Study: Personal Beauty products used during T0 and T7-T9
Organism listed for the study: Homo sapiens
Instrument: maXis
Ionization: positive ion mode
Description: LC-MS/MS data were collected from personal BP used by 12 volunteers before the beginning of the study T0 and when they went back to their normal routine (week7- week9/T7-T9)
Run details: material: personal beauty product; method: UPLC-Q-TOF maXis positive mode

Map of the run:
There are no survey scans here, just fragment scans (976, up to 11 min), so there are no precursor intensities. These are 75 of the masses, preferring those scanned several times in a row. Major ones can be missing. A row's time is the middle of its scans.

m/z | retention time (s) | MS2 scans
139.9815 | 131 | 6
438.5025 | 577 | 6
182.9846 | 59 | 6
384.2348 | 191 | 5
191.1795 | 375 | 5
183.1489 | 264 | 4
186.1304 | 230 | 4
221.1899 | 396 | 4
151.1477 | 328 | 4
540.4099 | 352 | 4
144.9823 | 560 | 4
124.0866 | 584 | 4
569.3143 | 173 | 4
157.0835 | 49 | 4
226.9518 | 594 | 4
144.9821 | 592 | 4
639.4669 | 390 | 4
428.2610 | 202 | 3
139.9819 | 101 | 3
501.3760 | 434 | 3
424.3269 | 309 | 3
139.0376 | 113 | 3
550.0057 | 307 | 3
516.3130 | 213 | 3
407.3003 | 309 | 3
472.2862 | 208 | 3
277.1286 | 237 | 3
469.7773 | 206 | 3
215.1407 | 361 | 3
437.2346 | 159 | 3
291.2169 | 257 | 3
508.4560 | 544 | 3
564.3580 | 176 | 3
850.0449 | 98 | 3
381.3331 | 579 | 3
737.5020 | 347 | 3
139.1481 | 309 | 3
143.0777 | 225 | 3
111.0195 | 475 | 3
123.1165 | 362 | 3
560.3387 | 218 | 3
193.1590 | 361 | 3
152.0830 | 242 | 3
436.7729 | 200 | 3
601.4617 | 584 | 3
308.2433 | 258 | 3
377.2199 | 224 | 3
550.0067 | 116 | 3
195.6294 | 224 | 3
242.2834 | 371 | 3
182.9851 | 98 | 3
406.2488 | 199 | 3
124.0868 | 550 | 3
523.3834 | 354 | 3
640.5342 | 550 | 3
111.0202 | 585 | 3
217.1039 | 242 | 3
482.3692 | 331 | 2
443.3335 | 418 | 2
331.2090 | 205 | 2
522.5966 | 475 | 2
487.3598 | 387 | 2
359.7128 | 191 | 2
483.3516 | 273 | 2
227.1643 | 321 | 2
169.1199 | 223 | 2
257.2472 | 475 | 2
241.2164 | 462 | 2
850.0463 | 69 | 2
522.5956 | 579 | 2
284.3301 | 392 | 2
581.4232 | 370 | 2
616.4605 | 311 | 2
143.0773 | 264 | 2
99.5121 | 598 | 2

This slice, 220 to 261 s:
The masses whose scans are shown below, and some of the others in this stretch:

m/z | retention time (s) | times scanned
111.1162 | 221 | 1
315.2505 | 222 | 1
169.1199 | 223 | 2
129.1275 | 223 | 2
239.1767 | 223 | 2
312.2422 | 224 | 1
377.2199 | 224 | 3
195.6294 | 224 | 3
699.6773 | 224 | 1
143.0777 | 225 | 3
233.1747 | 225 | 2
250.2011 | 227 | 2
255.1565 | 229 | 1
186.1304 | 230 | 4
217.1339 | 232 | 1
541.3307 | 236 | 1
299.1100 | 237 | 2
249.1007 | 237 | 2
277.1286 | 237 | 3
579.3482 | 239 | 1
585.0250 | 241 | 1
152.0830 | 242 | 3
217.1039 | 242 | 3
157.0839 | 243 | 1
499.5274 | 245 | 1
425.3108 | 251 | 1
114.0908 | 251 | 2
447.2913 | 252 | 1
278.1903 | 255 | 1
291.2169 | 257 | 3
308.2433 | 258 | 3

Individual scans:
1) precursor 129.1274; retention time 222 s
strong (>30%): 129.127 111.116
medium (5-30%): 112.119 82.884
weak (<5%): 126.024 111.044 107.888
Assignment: Ion formula C8H17O+; adduct and structure open.
Annotated peaks:
- 111.116 C8H15+ loss of H2O
- 129.127 C8H17O+ (precursor)
Candidates for C8H16O [M+H]+, with the chance of each:
- 2,5-diethyloxolane, CCC1CCC(CC)O1: 0.06
- 2,2,3,4,4-pentamethyloxetane, CC1C(C)(C)OC1(C)C: 0.05
- 2,2,5,5-Tetramethyltetrahydrofuran, CC1(C)CCC(C)(C)O1: 0.04
- 3,5-dimethylcyclohexanol, CC1CC(C)CC(O)C1: 0.04
- 2,5-dimethylhex-5-en-2-ol, C=C(C)CCC(C)(C)O: 0.03
- none of these: 0.78

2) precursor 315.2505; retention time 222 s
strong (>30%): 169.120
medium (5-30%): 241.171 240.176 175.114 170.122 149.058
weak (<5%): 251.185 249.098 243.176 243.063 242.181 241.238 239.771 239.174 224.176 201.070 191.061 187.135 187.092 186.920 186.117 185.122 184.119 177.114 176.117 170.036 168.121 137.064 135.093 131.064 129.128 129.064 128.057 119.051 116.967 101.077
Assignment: Ion formula C16H36NaO4+; adduct and structure open. This ion alone may not settle the call.
Annotated peaks:
- 169.120 C8H18NaO2+

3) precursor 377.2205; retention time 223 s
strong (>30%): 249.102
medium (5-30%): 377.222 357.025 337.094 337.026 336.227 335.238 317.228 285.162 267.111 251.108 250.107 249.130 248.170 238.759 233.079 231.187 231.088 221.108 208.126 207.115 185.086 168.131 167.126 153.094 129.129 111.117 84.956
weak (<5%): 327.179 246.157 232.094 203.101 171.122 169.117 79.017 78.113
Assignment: Low-mass fragments fit 129.129 C8H17O+, 111.117 C8H15+. No formula scored well. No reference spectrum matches.

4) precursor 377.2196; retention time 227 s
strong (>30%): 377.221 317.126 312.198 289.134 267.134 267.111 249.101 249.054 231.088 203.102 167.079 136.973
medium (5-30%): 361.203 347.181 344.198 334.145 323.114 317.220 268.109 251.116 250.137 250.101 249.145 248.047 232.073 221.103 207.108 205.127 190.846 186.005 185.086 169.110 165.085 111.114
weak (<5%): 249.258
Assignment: Candidate ion formulas, none certain: C17H34N2O5P+ 0.08. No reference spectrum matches.

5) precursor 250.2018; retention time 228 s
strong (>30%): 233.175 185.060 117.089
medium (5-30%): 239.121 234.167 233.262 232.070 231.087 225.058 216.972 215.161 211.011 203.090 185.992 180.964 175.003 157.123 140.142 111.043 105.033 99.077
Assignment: Ion formula C12H28NO4+; adduct and structure open. This scan alone may not settle the call. Some main peaks are unassigned, so the spectrum may be mixed.

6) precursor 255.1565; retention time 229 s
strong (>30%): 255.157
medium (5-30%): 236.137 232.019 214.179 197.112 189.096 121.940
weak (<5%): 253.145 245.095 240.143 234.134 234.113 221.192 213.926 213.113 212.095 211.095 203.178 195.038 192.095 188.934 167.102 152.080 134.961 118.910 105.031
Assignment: Ion formula C12H24NaO4+; adduct and structure open. This ion alone may not settle the call.

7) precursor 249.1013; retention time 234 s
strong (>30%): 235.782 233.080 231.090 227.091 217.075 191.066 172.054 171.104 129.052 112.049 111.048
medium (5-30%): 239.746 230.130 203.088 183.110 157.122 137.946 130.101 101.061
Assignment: Mass differences fit H2O to 231.090, CH4O to 217.075. Low-mass fragments fit 112.049 C4H6N3O+. No formula scored well. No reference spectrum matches.

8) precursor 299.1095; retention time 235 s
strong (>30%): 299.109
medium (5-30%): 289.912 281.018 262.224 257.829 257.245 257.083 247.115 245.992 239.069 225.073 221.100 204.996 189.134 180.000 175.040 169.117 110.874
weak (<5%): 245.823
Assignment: Ion formula C12H20NaO7+; adduct and structure open. This scan alone may not settle the call.

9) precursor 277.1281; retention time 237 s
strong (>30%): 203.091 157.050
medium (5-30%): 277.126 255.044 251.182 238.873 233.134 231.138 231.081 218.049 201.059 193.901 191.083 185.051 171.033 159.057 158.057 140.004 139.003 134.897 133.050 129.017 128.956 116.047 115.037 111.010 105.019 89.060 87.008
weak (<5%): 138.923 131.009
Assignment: [M+H]+ of C12H20O7; best candidate, uncertain: Triethyl citrate, CCOC(=O)CC(O)(CC(=O)OCC)C(=O)OCC. Class: Carboxylic acids and derivatives.
Annotated peaks:
- 87.008 C3H3O3+
- 89.060 C4H9O2+
- 105.019 C3H5O4+
- 129.017 C5H5O4+
- 133.050 C5H9O4+
- 157.050 C7H9O4+
- 203.091 C9H15O5+ loss of C3H6O2
- 277.126 C12H21O7+ (precursor)
Candidates for C12H20O7 [M+H]+, with the chance of each:
- Triethyl citrate, CCOC(=O)CC(O)(CC(=O)OCC)C(=O)OCC: 0.62
- 3-hydroxy-5-oxo-5-propoxy-3-propoxycarbonylpentanoic acid, CCCOC(=O)CC(O)(CC(=O)O)C(=O)OCCC: 0.04
- none of these: 0.34

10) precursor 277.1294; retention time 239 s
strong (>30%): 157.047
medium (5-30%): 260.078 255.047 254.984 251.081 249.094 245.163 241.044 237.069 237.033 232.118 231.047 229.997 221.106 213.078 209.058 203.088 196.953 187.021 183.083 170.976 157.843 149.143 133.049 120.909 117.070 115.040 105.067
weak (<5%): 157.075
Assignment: Best ion formula, uncertain: C12H21O7+. Some main peaks are unassigned, so the spectrum may be mixed.

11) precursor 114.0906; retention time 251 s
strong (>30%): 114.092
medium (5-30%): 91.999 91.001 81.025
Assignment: Best ion formula, uncertain: C6H12NO+. This scan alone may not settle the call.

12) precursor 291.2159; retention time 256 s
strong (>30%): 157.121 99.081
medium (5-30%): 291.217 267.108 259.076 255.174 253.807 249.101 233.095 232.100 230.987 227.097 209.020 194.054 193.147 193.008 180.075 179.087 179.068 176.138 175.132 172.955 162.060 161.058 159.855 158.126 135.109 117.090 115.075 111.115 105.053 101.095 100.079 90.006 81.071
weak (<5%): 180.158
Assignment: Best ion formula, uncertain: C15H31O5+. This scan alone may not settle the call. Some main peaks are unassigned, so the spectrum may be mixed.

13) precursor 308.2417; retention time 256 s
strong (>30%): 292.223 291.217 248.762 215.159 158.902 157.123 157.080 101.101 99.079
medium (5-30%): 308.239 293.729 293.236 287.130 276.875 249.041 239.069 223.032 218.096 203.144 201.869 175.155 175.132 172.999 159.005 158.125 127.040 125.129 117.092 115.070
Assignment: Ion formula C15H34NO5+; adduct and structure open. This scan alone may not settle the call.

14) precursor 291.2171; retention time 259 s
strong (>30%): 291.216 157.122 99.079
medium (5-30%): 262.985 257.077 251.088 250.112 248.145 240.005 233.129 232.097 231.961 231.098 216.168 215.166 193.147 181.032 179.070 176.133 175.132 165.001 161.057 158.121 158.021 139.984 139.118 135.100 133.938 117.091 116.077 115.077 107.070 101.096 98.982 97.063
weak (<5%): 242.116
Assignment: Best ion formula, uncertain: C15H31O5+. This scan alone may not settle the call.
Annotated peaks:
- 99.079 C6H11O+
- 101.096 C6H13O+
- 107.070 C4H11O3+
- 117.091 C6H13O2+
- 135.100 C6H15O3+
- 157.122 C9H17O2+
- 175.132 C9H19O3+
- 291.216 C15H31O5+ (precursor)

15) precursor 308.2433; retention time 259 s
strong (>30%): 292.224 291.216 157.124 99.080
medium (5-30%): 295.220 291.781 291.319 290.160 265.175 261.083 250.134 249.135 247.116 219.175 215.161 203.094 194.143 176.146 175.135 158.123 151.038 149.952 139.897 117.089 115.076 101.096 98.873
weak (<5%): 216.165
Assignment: Best ion formula, uncertain: C15H34NO5+. This ion alone may not settle the call.

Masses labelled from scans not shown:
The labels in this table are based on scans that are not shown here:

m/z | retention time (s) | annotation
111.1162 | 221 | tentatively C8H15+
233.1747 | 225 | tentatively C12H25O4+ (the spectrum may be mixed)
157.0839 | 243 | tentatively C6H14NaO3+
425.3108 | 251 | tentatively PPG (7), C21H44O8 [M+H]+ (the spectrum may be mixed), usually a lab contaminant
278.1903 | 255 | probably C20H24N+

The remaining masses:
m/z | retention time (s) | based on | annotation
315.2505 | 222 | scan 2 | probably C16H36NaO4+
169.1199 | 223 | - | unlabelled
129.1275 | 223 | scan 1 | C8H17O+
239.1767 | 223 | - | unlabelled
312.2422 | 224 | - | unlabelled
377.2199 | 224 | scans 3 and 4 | unlabelled
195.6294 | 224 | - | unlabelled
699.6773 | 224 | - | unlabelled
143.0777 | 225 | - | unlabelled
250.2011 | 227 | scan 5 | probably C12H28NO4+ (the spectrum may be mixed)
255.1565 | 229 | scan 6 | probably C12H24NaO4+
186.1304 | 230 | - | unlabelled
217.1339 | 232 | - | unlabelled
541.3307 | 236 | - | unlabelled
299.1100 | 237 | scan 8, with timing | probably [M+Na]+ of the molecule that gives 277.1286 (tentatively Triethyl citrate), usually a lab contaminant
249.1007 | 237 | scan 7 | unlabelled
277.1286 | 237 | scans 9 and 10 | tentatively Triethyl citrate, C12H20O7 [M+H]+, usually a lab contaminant
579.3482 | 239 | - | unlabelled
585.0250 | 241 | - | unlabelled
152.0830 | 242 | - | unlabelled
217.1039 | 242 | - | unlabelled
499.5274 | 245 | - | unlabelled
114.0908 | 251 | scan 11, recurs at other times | tentatively C6H12NO+ (perhaps background, or a peak's tail)
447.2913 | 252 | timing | probably [M+Na]+ of the molecule that gives 425.3108 (tentatively PPG (7)), usually a lab contaminant
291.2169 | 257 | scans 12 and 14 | tentatively C15H31O5+ (the spectrum may be mixed)
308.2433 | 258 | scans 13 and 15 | probably C15H34NO5+

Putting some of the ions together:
- At 237 s, 2 masses probably come from one molecule, tentatively Triethyl citrate (C12H20O7), usually a lab contaminant: 277.1286 [M+H]+ and 299.1100 [M+Na]+.
- At 251 s, 2 masses probably come from one molecule, tentatively PPG (7) (C21H44O8), usually a lab contaminant: 425.3108 [M+H]+ and 447.2913 [M+Na]+.